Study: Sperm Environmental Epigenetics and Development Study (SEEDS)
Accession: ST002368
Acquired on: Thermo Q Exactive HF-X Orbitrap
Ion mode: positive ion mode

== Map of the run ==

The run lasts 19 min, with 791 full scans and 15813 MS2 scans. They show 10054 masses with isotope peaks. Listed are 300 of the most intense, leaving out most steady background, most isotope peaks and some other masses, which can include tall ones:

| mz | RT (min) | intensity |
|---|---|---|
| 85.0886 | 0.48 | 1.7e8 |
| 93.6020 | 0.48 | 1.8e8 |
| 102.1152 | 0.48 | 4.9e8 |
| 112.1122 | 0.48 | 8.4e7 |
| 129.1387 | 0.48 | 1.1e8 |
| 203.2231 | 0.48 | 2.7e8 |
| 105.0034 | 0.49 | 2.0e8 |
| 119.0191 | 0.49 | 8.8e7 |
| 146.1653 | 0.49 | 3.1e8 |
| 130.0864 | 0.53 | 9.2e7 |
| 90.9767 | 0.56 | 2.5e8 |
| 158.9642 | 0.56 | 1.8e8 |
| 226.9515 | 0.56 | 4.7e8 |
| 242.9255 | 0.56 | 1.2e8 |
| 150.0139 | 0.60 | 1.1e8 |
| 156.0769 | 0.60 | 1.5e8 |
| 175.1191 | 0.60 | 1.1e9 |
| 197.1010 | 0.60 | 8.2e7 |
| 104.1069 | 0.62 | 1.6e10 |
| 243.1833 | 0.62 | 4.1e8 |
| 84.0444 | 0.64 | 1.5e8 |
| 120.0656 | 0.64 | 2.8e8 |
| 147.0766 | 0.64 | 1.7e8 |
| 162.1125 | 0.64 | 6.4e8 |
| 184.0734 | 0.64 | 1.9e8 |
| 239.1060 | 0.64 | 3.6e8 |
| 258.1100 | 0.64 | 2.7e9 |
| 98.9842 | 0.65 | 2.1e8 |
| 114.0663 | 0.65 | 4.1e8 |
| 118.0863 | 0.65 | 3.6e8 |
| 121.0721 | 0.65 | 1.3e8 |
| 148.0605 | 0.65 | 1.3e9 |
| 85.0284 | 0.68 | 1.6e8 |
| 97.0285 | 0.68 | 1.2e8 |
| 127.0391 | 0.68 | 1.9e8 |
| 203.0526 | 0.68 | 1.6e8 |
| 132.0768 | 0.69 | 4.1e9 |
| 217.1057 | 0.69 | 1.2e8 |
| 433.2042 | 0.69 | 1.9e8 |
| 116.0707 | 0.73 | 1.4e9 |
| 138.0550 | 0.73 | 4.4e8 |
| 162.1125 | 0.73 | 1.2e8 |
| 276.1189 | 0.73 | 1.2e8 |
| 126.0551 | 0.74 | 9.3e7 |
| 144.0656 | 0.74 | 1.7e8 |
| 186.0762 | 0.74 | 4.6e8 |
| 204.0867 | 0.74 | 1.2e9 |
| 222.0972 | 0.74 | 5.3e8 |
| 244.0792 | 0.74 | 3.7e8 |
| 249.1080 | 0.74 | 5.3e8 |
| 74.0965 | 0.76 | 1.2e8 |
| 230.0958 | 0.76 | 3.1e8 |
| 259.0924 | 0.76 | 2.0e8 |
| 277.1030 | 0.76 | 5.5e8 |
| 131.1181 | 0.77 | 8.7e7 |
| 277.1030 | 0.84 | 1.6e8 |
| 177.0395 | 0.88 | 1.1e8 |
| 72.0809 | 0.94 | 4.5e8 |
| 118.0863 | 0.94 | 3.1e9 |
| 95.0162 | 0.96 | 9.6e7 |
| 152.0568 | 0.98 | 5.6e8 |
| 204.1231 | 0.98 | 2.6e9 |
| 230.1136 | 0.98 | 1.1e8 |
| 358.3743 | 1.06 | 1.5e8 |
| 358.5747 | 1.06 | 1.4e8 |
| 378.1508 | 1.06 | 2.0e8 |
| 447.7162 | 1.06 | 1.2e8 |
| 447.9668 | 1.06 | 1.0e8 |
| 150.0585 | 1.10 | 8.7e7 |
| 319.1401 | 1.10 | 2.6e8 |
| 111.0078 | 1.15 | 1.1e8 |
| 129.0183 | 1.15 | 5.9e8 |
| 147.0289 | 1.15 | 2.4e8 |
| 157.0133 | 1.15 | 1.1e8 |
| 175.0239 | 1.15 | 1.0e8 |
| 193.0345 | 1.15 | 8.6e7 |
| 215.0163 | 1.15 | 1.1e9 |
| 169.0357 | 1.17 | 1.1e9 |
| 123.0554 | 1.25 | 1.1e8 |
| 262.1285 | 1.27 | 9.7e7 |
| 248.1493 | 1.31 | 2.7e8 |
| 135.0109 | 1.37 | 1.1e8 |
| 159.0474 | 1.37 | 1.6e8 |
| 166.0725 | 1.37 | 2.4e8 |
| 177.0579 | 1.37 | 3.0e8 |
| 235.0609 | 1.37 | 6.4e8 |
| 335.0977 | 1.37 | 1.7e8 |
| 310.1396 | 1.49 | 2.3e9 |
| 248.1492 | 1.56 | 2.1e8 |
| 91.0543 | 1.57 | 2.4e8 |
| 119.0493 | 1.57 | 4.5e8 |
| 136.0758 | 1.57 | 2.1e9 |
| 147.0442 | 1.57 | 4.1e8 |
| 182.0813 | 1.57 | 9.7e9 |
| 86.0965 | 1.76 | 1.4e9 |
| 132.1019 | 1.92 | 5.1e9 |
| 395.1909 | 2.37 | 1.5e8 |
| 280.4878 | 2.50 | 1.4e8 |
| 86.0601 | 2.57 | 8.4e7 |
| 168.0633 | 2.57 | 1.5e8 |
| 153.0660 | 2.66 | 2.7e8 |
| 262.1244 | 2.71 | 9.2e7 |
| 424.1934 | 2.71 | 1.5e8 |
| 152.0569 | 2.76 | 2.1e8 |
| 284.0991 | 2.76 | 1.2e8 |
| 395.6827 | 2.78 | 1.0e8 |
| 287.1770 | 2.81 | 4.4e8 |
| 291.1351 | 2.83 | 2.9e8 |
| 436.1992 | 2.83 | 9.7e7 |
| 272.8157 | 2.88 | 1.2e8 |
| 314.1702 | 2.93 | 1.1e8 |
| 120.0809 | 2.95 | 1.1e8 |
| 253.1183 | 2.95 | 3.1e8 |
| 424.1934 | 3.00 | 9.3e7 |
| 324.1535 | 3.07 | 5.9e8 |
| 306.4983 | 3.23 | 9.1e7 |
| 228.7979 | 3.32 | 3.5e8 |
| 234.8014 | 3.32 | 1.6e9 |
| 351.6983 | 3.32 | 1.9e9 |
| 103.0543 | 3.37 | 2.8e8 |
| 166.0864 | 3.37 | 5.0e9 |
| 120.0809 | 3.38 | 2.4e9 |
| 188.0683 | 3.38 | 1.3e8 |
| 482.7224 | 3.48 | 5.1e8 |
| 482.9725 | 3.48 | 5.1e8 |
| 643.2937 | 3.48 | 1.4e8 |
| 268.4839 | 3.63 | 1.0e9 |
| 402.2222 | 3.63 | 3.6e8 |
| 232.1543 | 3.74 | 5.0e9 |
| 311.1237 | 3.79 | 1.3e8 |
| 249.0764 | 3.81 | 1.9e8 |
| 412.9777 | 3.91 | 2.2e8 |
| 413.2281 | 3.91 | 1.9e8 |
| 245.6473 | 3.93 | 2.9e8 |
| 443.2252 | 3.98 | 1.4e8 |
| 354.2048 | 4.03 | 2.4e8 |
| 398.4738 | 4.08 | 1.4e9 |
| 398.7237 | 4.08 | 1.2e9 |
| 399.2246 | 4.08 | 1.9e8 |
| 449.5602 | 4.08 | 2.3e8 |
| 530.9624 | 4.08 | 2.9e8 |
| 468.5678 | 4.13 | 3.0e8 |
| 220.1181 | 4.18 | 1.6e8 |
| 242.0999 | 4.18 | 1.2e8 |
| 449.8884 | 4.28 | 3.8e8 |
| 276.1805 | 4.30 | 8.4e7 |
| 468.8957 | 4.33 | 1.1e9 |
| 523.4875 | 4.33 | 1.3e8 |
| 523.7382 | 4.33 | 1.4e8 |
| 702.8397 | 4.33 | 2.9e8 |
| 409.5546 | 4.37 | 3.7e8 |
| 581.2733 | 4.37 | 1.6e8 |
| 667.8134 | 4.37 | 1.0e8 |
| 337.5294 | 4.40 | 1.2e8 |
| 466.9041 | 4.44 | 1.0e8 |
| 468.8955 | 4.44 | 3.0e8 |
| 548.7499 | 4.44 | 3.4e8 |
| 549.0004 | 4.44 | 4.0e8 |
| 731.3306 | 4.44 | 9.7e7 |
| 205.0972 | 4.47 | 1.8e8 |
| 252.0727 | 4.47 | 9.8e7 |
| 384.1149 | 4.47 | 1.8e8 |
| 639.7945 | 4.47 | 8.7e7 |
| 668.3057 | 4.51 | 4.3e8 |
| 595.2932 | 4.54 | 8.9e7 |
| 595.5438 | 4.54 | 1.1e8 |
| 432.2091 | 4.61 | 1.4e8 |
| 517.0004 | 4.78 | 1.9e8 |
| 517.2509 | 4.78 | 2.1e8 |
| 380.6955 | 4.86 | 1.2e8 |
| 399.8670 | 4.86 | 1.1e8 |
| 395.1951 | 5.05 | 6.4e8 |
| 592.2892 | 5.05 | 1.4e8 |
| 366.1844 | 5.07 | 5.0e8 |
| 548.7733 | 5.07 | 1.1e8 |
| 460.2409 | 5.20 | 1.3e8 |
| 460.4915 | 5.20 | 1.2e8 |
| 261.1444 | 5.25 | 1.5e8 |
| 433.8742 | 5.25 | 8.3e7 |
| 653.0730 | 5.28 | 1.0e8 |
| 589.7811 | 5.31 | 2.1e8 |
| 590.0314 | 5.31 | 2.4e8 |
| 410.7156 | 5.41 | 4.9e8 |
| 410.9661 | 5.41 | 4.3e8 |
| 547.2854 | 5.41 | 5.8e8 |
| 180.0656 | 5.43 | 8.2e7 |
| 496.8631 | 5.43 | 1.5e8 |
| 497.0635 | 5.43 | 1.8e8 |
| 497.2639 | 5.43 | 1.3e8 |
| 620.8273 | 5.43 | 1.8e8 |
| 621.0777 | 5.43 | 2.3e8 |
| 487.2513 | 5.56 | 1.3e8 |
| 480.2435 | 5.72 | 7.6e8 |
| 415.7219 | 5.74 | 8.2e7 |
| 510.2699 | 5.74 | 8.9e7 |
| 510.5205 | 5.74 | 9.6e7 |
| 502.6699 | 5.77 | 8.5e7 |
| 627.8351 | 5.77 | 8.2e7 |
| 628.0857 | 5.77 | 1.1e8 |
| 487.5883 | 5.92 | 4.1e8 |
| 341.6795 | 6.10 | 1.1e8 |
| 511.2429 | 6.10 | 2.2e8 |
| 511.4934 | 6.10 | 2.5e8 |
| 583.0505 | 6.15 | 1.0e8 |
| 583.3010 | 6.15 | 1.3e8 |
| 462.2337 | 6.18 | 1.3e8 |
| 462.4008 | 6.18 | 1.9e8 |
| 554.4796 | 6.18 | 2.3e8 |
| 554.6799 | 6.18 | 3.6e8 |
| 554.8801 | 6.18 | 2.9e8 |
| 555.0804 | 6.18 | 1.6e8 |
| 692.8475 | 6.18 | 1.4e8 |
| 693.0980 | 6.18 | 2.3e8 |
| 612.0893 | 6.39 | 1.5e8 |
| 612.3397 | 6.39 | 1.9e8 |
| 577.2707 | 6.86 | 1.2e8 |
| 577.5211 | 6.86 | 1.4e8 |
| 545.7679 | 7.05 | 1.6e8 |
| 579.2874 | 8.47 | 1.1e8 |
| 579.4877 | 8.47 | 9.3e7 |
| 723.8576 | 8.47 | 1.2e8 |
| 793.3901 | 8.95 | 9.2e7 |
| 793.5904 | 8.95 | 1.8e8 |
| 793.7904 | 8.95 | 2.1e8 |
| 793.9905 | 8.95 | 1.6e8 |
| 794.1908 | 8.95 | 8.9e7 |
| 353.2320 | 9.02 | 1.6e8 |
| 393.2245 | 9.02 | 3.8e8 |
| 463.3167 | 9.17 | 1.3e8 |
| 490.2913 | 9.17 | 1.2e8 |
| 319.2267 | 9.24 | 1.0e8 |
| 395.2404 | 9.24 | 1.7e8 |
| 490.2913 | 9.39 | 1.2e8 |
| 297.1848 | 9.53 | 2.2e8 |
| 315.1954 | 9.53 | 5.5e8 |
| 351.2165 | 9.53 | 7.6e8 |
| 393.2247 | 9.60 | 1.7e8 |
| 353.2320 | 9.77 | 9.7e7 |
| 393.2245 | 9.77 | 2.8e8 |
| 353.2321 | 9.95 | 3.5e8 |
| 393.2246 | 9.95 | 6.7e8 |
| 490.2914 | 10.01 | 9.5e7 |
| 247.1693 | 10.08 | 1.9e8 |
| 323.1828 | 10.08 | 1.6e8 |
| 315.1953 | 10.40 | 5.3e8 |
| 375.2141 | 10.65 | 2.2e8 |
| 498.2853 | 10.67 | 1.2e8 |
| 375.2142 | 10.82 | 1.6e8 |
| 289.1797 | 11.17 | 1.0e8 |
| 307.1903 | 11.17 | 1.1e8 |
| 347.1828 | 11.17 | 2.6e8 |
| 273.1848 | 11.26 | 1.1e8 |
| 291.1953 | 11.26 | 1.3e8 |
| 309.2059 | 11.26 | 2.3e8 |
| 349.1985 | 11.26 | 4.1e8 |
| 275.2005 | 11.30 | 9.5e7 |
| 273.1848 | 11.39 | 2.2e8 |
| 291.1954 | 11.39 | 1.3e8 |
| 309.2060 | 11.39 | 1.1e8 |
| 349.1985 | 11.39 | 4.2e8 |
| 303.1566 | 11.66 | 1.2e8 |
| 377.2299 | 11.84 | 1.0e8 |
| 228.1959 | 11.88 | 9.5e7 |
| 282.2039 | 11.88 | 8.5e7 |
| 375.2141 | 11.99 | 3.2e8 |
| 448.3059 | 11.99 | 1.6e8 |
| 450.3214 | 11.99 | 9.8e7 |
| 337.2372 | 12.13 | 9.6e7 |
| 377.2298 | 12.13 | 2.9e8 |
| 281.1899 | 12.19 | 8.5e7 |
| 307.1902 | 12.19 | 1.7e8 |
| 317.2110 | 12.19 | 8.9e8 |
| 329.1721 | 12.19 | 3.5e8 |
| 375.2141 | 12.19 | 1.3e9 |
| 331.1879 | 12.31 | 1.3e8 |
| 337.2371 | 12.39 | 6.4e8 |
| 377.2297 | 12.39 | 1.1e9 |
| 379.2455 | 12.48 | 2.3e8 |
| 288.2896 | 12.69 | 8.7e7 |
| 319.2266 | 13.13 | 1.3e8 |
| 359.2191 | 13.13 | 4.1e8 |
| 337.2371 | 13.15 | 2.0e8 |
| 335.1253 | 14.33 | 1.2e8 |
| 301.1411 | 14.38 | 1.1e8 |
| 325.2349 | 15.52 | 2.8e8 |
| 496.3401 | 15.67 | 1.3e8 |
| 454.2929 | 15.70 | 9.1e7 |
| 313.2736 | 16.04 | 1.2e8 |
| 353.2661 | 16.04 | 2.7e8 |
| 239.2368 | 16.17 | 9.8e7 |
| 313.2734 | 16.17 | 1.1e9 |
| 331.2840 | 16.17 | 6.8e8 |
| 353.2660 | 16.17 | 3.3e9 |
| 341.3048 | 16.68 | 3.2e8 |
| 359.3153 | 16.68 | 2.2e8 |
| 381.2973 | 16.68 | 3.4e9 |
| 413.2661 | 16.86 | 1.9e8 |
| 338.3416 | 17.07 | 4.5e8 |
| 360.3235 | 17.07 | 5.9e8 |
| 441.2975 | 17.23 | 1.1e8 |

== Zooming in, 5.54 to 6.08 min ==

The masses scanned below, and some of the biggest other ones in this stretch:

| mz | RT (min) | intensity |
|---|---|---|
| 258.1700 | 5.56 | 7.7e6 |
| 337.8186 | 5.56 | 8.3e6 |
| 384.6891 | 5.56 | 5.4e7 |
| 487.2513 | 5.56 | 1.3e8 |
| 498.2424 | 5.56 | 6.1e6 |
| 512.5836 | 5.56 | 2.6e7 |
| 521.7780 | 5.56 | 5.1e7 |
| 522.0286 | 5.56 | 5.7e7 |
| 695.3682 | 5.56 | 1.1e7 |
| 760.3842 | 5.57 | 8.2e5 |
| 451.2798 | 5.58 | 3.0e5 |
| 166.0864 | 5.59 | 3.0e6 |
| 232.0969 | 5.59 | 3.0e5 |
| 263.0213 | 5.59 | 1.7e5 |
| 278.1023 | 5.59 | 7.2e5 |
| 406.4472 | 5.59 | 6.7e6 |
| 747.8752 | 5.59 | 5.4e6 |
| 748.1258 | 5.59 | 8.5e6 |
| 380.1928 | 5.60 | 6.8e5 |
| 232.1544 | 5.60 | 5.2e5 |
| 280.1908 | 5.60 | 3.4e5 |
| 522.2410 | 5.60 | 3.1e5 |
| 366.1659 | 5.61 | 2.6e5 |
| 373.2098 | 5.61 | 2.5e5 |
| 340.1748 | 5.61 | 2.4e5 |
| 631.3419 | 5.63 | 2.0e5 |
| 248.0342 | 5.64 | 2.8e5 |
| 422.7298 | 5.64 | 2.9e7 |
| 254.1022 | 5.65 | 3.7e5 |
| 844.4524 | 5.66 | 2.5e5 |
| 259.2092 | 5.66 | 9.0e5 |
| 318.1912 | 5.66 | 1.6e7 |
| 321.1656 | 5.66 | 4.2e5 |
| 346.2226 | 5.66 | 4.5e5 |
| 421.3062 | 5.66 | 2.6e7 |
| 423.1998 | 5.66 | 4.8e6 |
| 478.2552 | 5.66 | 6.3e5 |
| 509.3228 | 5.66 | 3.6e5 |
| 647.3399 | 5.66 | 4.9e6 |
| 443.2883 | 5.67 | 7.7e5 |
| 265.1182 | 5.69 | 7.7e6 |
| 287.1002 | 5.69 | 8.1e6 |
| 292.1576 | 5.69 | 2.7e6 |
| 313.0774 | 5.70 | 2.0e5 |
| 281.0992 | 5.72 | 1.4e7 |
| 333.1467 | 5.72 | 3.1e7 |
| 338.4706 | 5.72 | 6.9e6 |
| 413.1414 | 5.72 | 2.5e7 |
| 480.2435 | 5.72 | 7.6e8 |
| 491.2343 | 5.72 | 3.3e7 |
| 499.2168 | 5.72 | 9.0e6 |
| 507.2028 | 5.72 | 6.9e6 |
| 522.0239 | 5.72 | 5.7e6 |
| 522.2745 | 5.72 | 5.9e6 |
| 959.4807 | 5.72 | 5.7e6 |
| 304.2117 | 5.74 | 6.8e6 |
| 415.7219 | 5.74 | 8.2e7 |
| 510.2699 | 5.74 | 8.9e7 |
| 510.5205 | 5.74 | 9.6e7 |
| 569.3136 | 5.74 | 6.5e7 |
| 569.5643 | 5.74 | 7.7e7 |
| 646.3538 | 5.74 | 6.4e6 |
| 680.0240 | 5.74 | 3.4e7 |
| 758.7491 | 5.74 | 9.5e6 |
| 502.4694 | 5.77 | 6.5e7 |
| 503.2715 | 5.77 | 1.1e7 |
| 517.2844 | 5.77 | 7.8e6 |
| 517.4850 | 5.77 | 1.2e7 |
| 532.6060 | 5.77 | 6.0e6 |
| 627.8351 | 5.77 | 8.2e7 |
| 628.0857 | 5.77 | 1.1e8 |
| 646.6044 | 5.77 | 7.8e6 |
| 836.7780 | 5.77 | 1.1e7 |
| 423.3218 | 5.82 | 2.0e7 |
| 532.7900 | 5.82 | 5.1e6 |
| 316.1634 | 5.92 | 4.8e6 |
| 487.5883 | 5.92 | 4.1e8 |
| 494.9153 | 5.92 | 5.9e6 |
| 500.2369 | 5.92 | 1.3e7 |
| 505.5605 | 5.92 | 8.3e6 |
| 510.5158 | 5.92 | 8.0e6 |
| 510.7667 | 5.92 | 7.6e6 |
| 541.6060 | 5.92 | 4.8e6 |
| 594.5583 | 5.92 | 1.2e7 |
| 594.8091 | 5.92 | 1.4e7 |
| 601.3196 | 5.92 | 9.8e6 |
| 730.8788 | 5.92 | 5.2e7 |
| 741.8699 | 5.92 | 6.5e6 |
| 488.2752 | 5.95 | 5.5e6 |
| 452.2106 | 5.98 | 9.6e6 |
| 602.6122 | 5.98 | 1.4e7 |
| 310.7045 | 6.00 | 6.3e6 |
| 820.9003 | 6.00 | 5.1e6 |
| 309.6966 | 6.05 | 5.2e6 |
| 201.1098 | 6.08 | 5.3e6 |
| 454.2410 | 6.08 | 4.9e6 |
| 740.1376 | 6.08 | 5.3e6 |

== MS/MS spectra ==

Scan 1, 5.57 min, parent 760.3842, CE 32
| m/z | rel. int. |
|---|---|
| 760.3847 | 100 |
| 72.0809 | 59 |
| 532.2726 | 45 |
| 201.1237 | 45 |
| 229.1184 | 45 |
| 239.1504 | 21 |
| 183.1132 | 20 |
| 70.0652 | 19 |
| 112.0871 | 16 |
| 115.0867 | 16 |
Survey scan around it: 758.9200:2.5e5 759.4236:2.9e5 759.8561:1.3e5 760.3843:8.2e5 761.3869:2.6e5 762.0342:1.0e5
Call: C31H54N9O13+; most likely C31H53N9O13 as [M+H]+. No structure assigned.
Annotated peaks: m/z 70.0652 C4H8N+; m/z 72.0809 C4H10N+; m/z 112.0871 C5H10N3+; m/z 115.0867 C5H11N2O+; m/z 183.1132 C9H15N2O2+; m/z 201.1237 C9H17N2O3+; m/z 229.1184 C10H17N2O4+; m/z 239.1504 C11H19N4O2+; m/z 760.3847 C31H54N9O13+ precursor

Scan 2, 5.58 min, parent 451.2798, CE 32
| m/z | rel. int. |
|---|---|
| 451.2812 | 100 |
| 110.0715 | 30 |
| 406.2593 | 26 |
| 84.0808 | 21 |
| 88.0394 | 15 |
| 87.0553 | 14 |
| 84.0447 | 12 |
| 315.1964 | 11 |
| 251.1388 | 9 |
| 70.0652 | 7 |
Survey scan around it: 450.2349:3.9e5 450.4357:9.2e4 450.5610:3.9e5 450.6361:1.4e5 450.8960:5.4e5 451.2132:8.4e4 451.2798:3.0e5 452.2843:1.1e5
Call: Precursor loses CH3NO to 406.2593. Fragments with one fitting formula: 110.0715 C5H8N3+, 88.0394 C3H6NO2+, 87.0553 C3H7N2O+, 84.0808 C5H10N+, 84.0447 C4H6NO+, 70.0652 C4H8N+. No formula scored well. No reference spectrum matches. The spectrum may be mixed.

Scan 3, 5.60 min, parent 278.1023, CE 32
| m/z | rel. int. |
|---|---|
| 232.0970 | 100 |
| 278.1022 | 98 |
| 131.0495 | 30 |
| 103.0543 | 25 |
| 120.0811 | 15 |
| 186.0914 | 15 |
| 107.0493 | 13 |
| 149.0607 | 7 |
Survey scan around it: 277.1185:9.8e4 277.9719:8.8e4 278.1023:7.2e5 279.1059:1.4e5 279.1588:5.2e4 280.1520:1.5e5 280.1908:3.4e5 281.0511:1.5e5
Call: C14H16NO5+; most likely C14H15NO5 as [M+H]+. No structure assigned.
Annotated peaks: m/z 103.0543 C8H7+ (loss of C6H9NO5); m/z 107.0493 C7H7O+ (loss of C7H9NO4); m/z 120.0811 C8H10N+ (loss of C6H6O5); m/z 131.0495 C9H7O+ (loss of C5H9NO4); m/z 149.0607 C9H9O2+ (loss of C5H7NO3); m/z 186.0914 C12H12NO+ (loss of C2H4O4); m/z 232.0970 C13H14NO3+ (loss of CH2O2); m/z 278.1022 C14H16NO5+ precursor
Structure candidates, most likely first: O=C(O)C1CCC(=O)N1C(Cc1ccccc1)C(=O)O as [M+H]+ (in silico), p=0.17; 2-[[(1R)-1-carboxy-2-phenylethyl]amino]pentanedioic acid, O=C(O)CCC(NC(Cc1ccccc1)C(=O)O)C(=O)O as [M+H-H2O]+, p=0.07; O=C(O)C1CC(=O)N(C(Cc2ccccc2)C(=O)O)C1 as [M+H]+, p=0.05; CC(=CC(=O)O)C(=O)NC(Cc1ccccc1)C(=O)O as [M+H]+, p=0.04; not listed, p=0.67

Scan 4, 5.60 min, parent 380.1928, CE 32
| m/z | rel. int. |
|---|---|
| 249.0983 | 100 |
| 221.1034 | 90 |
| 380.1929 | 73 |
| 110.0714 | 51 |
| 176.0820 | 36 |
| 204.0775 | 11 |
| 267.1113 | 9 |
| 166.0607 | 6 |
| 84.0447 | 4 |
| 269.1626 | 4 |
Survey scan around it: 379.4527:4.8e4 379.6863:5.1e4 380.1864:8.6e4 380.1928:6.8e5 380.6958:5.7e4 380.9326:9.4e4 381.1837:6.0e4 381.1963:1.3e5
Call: C17H26N5O5+; most likely C17H25N5O5 as [M+H]+. No structure assigned.
Annotated peaks: m/z 84.0447 C4H6NO+; m/z 110.0714 C5H8N3+; m/z 166.0607 C7H8N3O2+; m/z 176.0820 C9H10N3O+; m/z 204.0775 C10H10N3O2+ (loss of C7H16N2O3); m/z 221.1034 C10H13N4O2+ (loss of C7H13NO3); m/z 249.0983 C11H13N4O3+ (loss of C6H13NO2); m/z 380.1929 C17H26N5O5+ precursor

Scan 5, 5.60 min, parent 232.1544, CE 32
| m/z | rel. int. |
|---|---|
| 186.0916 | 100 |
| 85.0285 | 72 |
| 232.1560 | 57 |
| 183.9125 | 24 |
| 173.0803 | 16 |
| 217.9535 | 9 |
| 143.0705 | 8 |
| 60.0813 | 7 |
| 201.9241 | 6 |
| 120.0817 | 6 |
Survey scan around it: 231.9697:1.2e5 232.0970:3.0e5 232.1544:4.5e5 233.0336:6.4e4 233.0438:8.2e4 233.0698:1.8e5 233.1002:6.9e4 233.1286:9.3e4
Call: [M+H]+ of CAR 4:0, C11H21NO4 (rule-based lipid annotation).
Annotated peaks: m/z 60.0813 C3H10N+ (loss of C8H12O4); m/z 85.0285 C4H5O2+ (loss of C7H17NO2); m/z 120.0817 C8H10N+; m/z 143.0705 C7H11O3+ (loss of C4H11NO); m/z 173.0803 C8H13O4+ (loss of C3H9N); m/z 232.1560 C11H22NO4+ precursor

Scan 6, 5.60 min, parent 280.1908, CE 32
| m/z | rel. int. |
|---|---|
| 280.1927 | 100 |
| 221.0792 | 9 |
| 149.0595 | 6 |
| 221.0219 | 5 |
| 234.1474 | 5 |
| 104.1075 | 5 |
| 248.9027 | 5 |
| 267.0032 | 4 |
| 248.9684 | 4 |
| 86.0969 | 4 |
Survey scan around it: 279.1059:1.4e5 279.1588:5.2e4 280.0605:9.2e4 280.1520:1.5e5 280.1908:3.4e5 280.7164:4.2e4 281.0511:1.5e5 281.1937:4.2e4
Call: Ion formula C16H26NO3+; adduct and structure open. A better scan would help confirm this.

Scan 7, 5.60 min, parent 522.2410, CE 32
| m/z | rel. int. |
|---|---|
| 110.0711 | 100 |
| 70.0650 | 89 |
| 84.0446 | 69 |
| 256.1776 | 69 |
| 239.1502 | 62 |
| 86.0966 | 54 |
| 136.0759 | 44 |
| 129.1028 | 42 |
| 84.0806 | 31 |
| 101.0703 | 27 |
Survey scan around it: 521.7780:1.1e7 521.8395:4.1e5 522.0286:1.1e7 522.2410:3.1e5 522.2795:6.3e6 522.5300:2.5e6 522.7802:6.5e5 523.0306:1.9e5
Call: Fragments with one fitting formula: 136.0759 C8H10NO+, 129.1028 C6H13N2O+, 110.0711 C5H8N3+, 86.0966 C5H12N+, 84.0806 C5H10N+, 84.0446 C4H6NO+, 70.0650 C4H8N+. No formula scored well. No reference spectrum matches. The spectrum may be mixed.

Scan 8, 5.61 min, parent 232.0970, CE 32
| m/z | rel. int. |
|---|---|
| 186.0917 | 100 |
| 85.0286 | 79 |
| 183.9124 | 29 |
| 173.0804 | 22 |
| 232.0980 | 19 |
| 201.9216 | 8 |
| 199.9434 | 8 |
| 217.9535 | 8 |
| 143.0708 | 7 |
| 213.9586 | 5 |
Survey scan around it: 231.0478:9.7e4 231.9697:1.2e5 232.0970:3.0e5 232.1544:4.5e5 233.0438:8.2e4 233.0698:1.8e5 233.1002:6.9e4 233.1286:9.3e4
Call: Comes out with scan 3, whose fragments include this mass, so it may be a piece broken off in the ion source. From this scan alone: Ion formula C13H14NO3+; adduct and structure open. Class: Carboxylic acids and derivatives. A better scan would help confirm this. The spectrum may be mixed.
Annotated peaks: m/z 85.0286 C4H5O2+ (loss of C9H9NO); m/z 143.0708 C7H11O3+ (loss of C6H3N); m/z 186.0917 C12H12NO+ (loss of CH2O2); m/z 232.0980 C13H14NO3+ precursor

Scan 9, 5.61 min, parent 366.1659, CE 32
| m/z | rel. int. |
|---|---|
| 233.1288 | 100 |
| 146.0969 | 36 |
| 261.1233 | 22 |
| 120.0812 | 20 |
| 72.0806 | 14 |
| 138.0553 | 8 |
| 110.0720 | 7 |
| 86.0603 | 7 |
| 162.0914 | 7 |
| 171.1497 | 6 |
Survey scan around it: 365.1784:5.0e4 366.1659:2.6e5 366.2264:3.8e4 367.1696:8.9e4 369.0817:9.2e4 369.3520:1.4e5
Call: C17H24N3O6+; most likely C17H23N3O6 as [M+H]+. No structure assigned.
Annotated peaks: m/z 72.0806 C4H10N+; m/z 86.0603 C4H8NO+; m/z 110.0720 C5H8N3+; m/z 120.0812 C8H10N+; m/z 138.0553 C7H8NO2+; m/z 146.0969 C10H12N+; m/z 162.0914 C10H12NO+; m/z 171.1497 C9H19N2O+ (loss of C8H5NO5); m/z 233.1288 C13H17N2O2+ (loss of C4H7NO4); m/z 261.1233 C14H17N2O3+ (loss of C3H7NO3)

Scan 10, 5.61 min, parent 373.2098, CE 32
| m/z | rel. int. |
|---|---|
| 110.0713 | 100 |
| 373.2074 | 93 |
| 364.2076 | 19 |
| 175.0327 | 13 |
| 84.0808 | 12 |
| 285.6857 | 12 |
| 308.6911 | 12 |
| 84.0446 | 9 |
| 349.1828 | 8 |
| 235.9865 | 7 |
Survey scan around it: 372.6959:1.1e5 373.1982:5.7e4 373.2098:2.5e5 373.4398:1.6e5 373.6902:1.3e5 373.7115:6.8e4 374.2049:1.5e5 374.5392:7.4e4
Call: Fragments with one fitting formula: 110.0713 C5H8N3+, 84.0808 C5H10N+, 84.0446 C4H6NO+. No formula scored well. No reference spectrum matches. The spectrum may be mixed.

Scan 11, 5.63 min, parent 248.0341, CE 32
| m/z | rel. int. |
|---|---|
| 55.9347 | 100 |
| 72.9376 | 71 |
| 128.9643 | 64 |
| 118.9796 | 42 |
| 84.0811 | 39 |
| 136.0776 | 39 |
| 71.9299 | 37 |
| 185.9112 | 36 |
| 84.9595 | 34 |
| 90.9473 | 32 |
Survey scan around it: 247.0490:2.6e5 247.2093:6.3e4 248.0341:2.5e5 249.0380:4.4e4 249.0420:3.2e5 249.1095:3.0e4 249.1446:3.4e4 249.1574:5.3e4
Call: Reads as inorganic or metal-containing ion.

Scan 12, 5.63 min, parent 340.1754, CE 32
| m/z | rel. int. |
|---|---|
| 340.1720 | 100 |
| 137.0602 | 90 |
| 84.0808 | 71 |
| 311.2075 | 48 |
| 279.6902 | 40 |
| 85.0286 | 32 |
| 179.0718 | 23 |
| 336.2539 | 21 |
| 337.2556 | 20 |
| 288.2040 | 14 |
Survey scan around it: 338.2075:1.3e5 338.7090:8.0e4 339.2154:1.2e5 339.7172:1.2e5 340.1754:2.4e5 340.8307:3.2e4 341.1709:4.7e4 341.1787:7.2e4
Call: Fragments with one fitting formula: 137.0602 C8H9O2+, 85.0286 C4H5O2+, 84.0808 C5H10N+. No formula scored well. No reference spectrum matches.

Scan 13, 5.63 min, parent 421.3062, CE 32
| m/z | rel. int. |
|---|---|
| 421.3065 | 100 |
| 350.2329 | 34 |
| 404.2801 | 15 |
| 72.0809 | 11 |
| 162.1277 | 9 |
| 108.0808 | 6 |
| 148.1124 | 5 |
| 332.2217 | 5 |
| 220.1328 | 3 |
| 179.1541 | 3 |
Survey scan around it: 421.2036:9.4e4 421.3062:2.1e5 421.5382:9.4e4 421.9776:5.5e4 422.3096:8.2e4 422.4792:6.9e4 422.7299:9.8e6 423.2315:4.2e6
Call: Ion formula probably C24H41N2O4+. The spectrum may be mixed.
Annotated peaks: m/z 72.0809 C4H10N+; m/z 108.0808 C7H10N+; m/z 148.1124 C10H14N+; m/z 162.1277 C11H16N+; m/z 179.1541 C11H19N2+; m/z 220.1328 C13H18NO2+; m/z 332.2217 C20H30NO3+ (loss of C4H11NO); m/z 350.2329 C20H32NO4+ (loss of C4H9N); m/z 404.2801 C24H38NO4+ (loss of NH3); m/z 421.3065 C24H41N2O4+ precursor

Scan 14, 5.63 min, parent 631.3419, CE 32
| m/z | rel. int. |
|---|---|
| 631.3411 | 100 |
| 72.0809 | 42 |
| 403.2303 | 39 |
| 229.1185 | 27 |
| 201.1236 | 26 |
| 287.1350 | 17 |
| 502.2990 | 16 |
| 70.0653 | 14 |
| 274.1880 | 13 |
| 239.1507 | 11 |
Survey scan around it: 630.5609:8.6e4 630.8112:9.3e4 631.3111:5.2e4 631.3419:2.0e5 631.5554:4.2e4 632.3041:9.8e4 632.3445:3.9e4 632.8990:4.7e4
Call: C26H47N8O10+; most likely C26H46N8O10 as [M+H]+. No structure assigned.
Annotated peaks: m/z 70.0653 C4H8N+; m/z 72.0809 C4H10N+; m/z 201.1236 C9H17N2O3+; m/z 229.1185 C10H17N2O4+; m/z 239.1507 C11H19N4O2+; m/z 274.1880 C11H24N5O3+; m/z 287.1350 C11H19N4O5+; m/z 502.2990 C21H40N7O7+ (loss of C5H7NO3); m/z 631.3411 C26H47N8O10+ precursor
Structure candidates for C26H46N8O10 [M+H]+, most likely first: CC(C)C(NC(=O)C(N)CCC(=O)O)C(=O)NC(C(=O)NC(CCCNC(=N)N)C(=O)NC(CCC(=O)O)C(=O)O)C(C)C (in silico), p=0.11; not listed, p=0.89

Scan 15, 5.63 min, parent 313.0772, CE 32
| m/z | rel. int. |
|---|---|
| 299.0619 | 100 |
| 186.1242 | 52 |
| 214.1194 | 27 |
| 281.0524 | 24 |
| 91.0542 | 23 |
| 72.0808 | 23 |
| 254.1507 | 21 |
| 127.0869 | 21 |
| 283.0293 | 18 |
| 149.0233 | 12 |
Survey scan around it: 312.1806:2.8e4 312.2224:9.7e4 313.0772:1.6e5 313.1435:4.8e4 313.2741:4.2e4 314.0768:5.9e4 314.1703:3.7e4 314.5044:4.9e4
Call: Fragments with one fitting formula: 127.0869 C6H11N2O+, 91.0542 C7H7+, 72.0808 C4H10N+. No formula scored well. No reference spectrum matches.

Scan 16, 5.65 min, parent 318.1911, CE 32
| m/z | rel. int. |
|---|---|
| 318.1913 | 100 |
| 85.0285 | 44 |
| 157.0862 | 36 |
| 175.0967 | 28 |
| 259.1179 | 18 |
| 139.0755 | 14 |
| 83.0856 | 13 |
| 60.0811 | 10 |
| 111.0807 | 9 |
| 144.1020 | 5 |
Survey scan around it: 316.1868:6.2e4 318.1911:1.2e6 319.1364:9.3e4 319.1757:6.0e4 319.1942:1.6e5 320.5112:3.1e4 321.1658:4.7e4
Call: A weak lead: CAR 8:1;O2, C15H27NO6, [M+H]+.
Annotated peaks: m/z 60.0811 C3H10N+; m/z 83.0856 C6H11+; m/z 85.0285 C4H5O2+; m/z 111.0807 C7H11O+; m/z 139.0755 C8H11O2+ (loss of C7H17NO4); m/z 144.1020 C7H14NO2+ (loss of C8H14O4); m/z 157.0862 C8H13O3+ (loss of C7H15NO3); m/z 175.0967 C8H15O4+ (loss of C7H13NO2); m/z 259.1179 C12H19O6+ (loss of C3H9N); m/z 318.1913 C15H28NO6+ precursor

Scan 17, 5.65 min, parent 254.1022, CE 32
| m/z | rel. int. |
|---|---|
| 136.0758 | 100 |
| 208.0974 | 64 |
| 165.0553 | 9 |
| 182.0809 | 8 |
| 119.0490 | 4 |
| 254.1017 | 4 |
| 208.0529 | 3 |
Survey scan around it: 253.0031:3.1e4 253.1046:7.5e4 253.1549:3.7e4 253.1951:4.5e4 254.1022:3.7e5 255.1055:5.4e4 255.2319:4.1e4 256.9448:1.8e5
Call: Likely N-Lactoyl-tyrosine (N-Lac-Tyr), CC(O)C(=O)NC(Cc1ccc(O)cc1)C(=O)O (C12H15NO5, [M+H]+).
Annotated peaks: m/z 119.0490 C8H7O+ (loss of C4H9NO4); m/z 136.0758 C8H10NO+ tyrosine immonium; m/z 165.0553 C9H9O3+ (*C(Cc1ccc(O)cc1)C(=O)O); m/z 182.0809 C9H12NO3+ (*NC(Cc1ccc(O)cc1)C(=O)O); m/z 208.0974 C11H14NO3+ (loss of CH2O2); m/z 254.1017 C12H16NO5+ precursor
Structure candidates for C12H15NO5 [M+H]+, most likely first: N-Lactoyl-tyrosine (N-Lac-Tyr), CC(O)C(=O)NC(Cc1ccc(O)cc1)C(=O)O, p=0.89; not listed, p=0.11

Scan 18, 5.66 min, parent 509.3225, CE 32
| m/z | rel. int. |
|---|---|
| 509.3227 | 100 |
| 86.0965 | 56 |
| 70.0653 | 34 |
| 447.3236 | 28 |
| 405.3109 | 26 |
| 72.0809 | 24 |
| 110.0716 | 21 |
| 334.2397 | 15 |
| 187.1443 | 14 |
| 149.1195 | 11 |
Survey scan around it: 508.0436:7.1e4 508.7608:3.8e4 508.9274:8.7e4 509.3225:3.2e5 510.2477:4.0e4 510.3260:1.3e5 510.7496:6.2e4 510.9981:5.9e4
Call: Fragments with one fitting formula: 110.0716 C5H8N3+, 86.0965 C5H12N+, 72.0809 C4H10N+, 70.0653 C4H8N+. No formula scored well. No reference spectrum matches.

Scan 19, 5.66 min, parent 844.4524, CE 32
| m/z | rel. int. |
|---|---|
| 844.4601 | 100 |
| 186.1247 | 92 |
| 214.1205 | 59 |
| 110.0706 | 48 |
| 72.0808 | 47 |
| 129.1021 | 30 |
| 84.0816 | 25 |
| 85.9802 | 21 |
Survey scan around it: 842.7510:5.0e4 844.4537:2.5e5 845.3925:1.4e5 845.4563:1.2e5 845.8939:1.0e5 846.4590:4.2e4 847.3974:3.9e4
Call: Fragments with one fitting formula: 129.1021 C6H13N2O+, 72.0808 C4H10N+. No formula scored well. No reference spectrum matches.

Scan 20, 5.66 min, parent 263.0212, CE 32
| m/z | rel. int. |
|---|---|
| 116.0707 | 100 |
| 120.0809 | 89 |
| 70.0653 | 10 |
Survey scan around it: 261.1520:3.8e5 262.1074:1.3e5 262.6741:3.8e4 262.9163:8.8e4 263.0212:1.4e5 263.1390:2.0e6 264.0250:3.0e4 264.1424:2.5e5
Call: No formula scored well. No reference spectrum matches. The spectrum may be mixed.

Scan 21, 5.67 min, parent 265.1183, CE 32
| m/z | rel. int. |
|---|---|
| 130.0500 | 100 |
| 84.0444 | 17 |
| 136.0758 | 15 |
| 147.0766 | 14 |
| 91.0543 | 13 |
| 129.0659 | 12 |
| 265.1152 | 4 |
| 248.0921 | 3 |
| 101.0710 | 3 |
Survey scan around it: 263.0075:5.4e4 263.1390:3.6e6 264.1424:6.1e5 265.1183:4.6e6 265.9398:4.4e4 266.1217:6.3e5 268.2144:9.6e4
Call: Putatively Phenylacetylglutamine (C13H16N2O4, [M+H]+): C(CC(NC(=O)Cc1ccccc1)C(=O)O)C(N)=O.
Annotated peaks: m/z 84.0444 C4H6NO+ (loss of C9H11NO3); m/z 91.0543 C7H7+ benzyl/tropylium; m/z 101.0710 C4H9N2O+ (loss of C9H8O3); m/z 129.0659 C5H9N2O2+ (loss of C8H8O2); m/z 130.0500 C5H8NO3+ (*C(CCC(N)=O)C(=O)O); m/z 136.0758 C8H10NO+ (*NC(=O)Cc1ccccc1); m/z 147.0766 C5H11N2O3+ (*NC(CCC(N)=O)C(=O)O); m/z 248.0921 C13H14NO4+ (loss of NH3)

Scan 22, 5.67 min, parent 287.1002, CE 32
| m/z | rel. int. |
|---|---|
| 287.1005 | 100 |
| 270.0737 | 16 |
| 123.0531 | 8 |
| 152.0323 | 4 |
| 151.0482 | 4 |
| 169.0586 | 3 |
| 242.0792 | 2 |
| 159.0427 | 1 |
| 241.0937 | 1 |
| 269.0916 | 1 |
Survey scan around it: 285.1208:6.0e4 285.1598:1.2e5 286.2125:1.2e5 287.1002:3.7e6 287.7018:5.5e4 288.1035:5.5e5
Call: Elutes with scan 21, and together they fit one molecule, C13H16N2O4, as [M+H]+ there and [M+Na]+ here. Level 2: Phenylacetylglutamine | C13H16N2O4 | [M+Na]+ | NC(=O)CCC(NC(=O)Cc1ccccc1)C(=O)O.
Annotated peaks: m/z 123.0531 C4H8N2NaO+ (loss of C9H8O3); m/z 151.0482 C5H8N2NaO2+ (loss of C8H8O2); m/z 152.0323 C5H7NNaO3+ (loss of C8H9NO); m/z 169.0586 C5H10N2NaO3+ (loss of C8H6O); m/z 270.0737 C13H13NNaO4+ (loss of NH3); m/z 287.1005 C13H16N2NaO4+ precursor

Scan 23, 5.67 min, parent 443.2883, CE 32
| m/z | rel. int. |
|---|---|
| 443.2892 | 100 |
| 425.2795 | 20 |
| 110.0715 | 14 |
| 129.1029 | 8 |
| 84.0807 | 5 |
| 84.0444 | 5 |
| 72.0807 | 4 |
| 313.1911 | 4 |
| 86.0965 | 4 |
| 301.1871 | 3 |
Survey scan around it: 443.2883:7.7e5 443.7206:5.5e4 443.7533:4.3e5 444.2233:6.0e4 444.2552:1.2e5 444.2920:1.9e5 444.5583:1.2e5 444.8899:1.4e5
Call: Fragments with one fitting formula: 129.1029 C6H13N2O+, 110.0715 C5H8N3+, 86.0965 C5H12N+, 84.0807 C5H10N+, 84.0444 C4H6NO+, 72.0807 C4H10N+. No formula scored well. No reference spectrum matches.

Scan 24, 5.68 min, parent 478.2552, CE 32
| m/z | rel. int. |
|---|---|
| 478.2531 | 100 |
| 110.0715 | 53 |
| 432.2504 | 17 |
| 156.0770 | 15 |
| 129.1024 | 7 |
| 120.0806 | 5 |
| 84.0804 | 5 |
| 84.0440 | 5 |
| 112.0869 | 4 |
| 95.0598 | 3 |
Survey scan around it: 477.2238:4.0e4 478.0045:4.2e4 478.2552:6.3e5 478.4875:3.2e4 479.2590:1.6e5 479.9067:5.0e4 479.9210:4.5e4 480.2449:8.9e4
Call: Precursor loses CH2O2 to 432.2504. Tentative formulas, best first: C24H36N3O7+, score 0.76. Top candidate: [M+H]+ of C24H35N3O7. Assuming C24H36N3O7+: peaks explained: 432.2504 C23H34N3O5+, 156.0770 C6H10N3O2+, 129.1024 C6H13N2O+, 120.0806 C8H10N+, 112.0869 C5H10N3+, 110.0715 C5H8N3+, 95.0598 C5H7N2+, 84.0804 C5H10N+, 84.0440 C4H6NO+. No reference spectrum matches.

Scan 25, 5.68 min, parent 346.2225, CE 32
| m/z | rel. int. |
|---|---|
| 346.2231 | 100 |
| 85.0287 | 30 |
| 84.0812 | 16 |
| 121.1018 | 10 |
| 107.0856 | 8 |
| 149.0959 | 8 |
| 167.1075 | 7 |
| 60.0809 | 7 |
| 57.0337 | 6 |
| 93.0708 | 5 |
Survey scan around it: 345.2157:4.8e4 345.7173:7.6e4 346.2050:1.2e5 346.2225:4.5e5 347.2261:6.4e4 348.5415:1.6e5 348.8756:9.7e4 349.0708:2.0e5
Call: [M+H]+ of CAR 10:1;O2, C17H31NO6 (rule-based lipid annotation). Only the carbons, unsaturation and extra oxygens of the chain are known.
Annotated peaks: m/z 57.0337 C3H5O+; m/z 60.0809 C3H10N+; m/z 84.0812 C5H10N+; m/z 85.0287 C4H5O2+; m/z 93.0708 C7H9+; m/z 107.0856 C8H11+; m/z 121.1018 C9H13+; m/z 149.0959 C10H13O+; m/z 167.1075 C10H15O2+ (loss of C7H17NO4); m/z 346.2231 C17H32NO6+ precursor

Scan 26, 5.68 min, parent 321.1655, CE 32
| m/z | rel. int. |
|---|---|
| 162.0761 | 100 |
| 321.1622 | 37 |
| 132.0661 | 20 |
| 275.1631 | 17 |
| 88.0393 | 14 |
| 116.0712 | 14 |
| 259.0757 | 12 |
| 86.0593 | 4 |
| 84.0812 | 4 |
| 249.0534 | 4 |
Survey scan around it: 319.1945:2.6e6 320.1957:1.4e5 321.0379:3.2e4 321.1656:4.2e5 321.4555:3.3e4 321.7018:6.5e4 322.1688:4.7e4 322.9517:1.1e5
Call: Ion formula probably C13H25N2O7+.
Annotated peaks: m/z 84.0812 C5H10N+; m/z 86.0593 C4H8NO+; m/z 88.0393 C3H6NO2+; m/z 116.0712 C5H10NO2+; m/z 132.0661 C5H10NO3+ (loss of C8H15NO4); m/z 162.0761 C6H12NO4+ (loss of C7H13NO3); m/z 321.1622 C13H25N2O7+ precursor

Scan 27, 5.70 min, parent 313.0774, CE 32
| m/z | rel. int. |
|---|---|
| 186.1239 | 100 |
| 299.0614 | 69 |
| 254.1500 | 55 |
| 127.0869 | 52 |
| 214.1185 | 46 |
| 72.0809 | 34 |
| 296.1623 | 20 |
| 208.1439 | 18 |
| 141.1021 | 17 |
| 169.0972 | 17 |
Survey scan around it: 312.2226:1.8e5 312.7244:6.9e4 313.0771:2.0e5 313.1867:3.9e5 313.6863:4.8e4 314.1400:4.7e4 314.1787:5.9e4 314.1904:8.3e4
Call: Fragments with one fitting formula: 141.1021 C7H13N2O+, 127.0869 C6H11N2O+, 72.0809 C4H10N+. No formula scored well. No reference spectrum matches. The spectrum may be mixed.

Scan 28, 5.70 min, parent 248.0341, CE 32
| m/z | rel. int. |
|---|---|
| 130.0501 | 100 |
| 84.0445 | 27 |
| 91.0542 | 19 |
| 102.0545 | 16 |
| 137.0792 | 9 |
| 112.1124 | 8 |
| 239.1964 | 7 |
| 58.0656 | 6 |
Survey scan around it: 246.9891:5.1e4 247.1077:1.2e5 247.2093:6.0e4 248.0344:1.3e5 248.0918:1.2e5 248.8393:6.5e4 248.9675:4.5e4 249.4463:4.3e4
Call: Reads as inorganic or metal-containing ion. A better scan would help confirm this.

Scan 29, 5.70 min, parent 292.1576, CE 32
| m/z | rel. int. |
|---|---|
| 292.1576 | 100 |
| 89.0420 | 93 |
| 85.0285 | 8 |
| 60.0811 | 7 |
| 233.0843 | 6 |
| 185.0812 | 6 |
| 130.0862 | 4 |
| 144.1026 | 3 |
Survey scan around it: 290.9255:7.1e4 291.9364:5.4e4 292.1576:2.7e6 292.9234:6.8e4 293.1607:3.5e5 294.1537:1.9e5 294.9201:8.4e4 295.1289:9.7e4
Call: Ion formula probably C13H26NO4S+. A better scan would help confirm this.
Annotated peaks: m/z 60.0811 C3H10N+; m/z 85.0285 C4H5O2+; m/z 89.0420 C4H9S+; m/z 130.0862 C6H12NO2+ (loss of C7H14O2S); m/z 185.0812 C9H13O4+; m/z 233.0843 C10H17O4S+ (loss of C3H9N); m/z 292.1576 C13H26NO4S+ precursor

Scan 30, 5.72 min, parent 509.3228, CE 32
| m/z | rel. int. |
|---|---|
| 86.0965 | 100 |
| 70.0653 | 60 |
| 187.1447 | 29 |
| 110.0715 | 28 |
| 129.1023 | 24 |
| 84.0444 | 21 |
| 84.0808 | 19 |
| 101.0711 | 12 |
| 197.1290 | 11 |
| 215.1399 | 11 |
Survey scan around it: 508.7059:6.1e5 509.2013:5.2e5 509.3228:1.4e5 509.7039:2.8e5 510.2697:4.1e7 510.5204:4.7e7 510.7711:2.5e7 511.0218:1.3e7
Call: Fragments with one fitting formula: 129.1023 C6H13N2O+, 110.0715 C5H8N3+, 101.0711 C4H9N2O+, 86.0965 C5H12N+, 84.0808 C5H10N+, 84.0444 C4H6NO+, 70.0653 C4H8N+. Tentative formulas, best first: C27H45N2O7+, score 0.41. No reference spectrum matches. The spectrum may be mixed.

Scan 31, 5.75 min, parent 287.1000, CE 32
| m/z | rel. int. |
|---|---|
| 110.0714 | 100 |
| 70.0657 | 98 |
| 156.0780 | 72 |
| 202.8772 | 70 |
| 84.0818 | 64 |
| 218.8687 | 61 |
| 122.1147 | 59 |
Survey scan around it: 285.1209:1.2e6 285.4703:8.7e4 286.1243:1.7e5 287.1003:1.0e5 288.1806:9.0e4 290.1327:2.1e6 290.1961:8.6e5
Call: Appears at about the same time as scan 21, and the two masses fit one molecule, C13H16N2O4, as [M+H]+ there and [M+Na]+ here. So this ion is probably C13H16N2NaO4+.

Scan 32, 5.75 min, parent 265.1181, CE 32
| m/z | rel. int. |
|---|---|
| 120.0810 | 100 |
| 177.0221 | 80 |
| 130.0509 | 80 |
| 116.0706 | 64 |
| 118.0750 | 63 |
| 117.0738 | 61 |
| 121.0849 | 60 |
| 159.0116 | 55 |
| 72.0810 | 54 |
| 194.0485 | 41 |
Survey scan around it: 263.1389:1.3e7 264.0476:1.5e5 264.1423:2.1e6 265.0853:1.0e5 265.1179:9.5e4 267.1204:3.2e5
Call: Ion formula C13H17N2O4+; adduct and structure open. A better scan would help confirm this. The spectrum may be mixed.

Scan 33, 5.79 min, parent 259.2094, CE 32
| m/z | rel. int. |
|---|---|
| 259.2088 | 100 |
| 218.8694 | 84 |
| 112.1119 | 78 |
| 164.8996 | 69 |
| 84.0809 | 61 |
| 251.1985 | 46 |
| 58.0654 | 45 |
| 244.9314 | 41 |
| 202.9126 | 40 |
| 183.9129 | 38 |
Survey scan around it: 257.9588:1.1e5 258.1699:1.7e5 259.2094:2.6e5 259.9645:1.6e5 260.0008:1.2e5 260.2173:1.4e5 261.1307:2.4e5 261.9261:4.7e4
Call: Fragments with one fitting formula: 58.0654 C3H8N+. No formula scored well. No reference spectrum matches.

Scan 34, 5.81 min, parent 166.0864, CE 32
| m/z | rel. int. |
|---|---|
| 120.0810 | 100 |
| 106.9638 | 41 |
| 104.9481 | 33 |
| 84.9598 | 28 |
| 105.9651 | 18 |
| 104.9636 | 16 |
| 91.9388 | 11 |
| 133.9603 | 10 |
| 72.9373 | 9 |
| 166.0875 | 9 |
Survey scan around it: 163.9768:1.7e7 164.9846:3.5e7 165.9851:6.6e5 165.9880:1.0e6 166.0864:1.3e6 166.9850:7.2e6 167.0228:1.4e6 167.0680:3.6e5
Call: Ion formula C9H12NO2+; adduct and structure open. Much of the strong signal is not assigned to this ion. The spectrum may be mixed.

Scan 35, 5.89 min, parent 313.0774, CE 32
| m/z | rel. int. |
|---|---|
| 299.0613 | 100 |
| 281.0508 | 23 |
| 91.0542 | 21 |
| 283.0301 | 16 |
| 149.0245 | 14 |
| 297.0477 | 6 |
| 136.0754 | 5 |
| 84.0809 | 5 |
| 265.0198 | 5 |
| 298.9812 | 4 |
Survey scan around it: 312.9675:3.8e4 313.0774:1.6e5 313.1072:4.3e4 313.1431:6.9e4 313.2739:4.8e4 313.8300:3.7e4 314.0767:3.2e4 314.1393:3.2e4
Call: Fragments with one fitting formula: 91.0542 C7H7+. No formula scored well. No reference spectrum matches. The spectrum may be mixed.

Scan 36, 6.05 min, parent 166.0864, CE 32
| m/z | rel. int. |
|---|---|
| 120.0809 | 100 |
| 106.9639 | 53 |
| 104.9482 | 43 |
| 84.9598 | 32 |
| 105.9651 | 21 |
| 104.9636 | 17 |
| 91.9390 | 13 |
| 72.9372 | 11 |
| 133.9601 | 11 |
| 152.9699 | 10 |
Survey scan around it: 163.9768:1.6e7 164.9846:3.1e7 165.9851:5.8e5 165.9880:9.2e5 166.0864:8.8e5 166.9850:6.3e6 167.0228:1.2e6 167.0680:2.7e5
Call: Ion formula C9H12NO2+; adduct and structure open. Much of the strong signal is not assigned to this ion. The spectrum may be mixed.

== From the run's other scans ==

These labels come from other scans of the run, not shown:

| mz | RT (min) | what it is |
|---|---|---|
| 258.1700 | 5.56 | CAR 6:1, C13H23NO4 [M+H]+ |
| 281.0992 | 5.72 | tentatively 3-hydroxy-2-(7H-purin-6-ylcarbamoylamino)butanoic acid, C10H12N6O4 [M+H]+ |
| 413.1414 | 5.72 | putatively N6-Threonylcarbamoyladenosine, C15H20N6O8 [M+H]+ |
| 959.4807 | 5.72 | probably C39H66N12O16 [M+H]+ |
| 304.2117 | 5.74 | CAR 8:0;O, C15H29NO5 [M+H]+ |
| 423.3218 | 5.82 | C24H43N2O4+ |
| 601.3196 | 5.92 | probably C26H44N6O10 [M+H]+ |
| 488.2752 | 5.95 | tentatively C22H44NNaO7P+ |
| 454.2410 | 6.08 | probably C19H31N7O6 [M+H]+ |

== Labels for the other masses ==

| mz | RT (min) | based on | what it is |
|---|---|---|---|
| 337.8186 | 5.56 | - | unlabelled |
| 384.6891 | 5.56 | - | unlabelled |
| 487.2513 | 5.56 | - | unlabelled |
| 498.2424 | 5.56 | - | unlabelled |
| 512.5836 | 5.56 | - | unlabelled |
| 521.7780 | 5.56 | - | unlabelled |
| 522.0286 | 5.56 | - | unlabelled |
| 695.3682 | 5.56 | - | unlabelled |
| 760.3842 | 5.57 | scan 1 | probably C31H53N9O13 [M+H]+ |
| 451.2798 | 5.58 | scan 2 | unlabelled |
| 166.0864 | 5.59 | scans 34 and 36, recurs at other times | probably C9H12NO2+ (the spectrum may be mixed) (perhaps background, or a peak's tail) |
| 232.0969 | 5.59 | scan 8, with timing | C13H14NO3+, probably an in-source fragment of the molecule that gives 278.1023 (C14H15NO5) |
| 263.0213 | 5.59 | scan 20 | unlabelled |
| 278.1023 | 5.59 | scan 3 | probably C14H15NO5 [M+H]+ |
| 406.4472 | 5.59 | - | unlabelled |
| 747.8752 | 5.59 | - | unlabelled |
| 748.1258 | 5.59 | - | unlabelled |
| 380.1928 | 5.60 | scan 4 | probably C17H25N5O5 [M+H]+ |
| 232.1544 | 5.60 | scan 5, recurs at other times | CAR 4:0, C11H21NO4 [M+H]+ (perhaps background, or a peak's tail) |
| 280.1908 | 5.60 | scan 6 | probably C16H26NO3+ |
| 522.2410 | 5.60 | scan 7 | unlabelled |
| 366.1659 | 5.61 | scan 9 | probably C17H23N3O6 [M+H]+ |
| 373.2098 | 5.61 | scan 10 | unlabelled |
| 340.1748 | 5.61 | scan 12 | unlabelled |
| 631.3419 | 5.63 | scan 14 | probably C26H46N8O10 [M+H]+ |
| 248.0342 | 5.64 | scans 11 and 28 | probably an inorganic or metal-containing ion |
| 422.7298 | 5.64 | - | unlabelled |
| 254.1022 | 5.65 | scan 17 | likely N-Lactoyl-tyrosine (N-Lac-Tyr), C12H15NO5 [M+H]+ |
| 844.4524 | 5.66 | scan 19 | unlabelled |
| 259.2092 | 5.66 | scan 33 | unlabelled |
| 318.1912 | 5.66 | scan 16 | tentatively CAR 8:1;O2, C15H27NO6 [M+H]+ |
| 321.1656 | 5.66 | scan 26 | tentatively C13H25N2O7+ |
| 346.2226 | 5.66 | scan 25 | CAR 10:1;O2, C17H31NO6 [M+H]+ |
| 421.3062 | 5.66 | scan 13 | tentatively C24H41N2O4+ (the spectrum may be mixed) |
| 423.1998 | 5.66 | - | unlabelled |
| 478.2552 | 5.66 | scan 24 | unlabelled |
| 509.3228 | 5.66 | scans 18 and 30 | unlabelled |
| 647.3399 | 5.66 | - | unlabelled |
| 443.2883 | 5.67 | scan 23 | unlabelled |
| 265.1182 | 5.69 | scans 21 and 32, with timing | probably [M+H]+ of the molecule that gives 287.1002 (putatively Phenylacetylglutamine) |
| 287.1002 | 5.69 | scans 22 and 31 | putatively Phenylacetylglutamine, C13H16N2O4 [M+Na]+ |
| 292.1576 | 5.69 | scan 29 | tentatively C13H26NO4S+ |
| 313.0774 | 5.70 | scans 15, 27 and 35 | unlabelled |
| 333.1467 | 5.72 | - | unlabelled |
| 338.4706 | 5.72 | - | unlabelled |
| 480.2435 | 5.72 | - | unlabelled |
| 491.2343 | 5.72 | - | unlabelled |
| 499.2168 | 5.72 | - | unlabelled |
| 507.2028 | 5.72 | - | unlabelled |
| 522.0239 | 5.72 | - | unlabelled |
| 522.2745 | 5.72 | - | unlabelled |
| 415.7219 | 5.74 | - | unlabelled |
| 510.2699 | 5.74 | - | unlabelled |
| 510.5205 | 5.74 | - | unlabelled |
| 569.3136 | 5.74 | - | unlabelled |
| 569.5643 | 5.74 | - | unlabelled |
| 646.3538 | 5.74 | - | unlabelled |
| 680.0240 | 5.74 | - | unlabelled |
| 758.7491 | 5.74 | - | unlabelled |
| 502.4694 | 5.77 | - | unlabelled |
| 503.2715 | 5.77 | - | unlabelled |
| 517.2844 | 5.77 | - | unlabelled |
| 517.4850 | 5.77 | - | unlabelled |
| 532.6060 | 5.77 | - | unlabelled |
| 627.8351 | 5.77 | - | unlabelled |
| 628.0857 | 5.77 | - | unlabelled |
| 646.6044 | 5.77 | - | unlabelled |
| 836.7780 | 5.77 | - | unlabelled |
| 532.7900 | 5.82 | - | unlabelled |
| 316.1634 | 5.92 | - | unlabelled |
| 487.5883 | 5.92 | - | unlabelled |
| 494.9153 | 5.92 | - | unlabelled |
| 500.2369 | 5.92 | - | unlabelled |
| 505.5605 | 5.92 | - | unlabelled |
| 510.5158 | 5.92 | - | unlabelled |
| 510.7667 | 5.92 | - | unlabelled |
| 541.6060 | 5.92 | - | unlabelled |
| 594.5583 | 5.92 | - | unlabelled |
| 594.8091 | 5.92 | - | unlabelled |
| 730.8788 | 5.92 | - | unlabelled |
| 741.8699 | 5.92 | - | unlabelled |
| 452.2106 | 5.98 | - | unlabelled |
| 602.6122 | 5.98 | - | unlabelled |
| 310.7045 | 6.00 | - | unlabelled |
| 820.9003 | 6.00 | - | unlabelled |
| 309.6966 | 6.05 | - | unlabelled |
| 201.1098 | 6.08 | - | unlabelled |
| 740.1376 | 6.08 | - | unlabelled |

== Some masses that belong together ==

- At 5.59 min, 2 masses probably come from one molecule, C14H15NO5: 278.1023 [M+H]+ and 232.0969 fragment.
- At 5.69 min, 2 masses probably come from one molecule, putatively Phenylacetylglutamine (C13H16N2O4): 287.1002 [M+Na]+ and 265.1182 [M+H]+.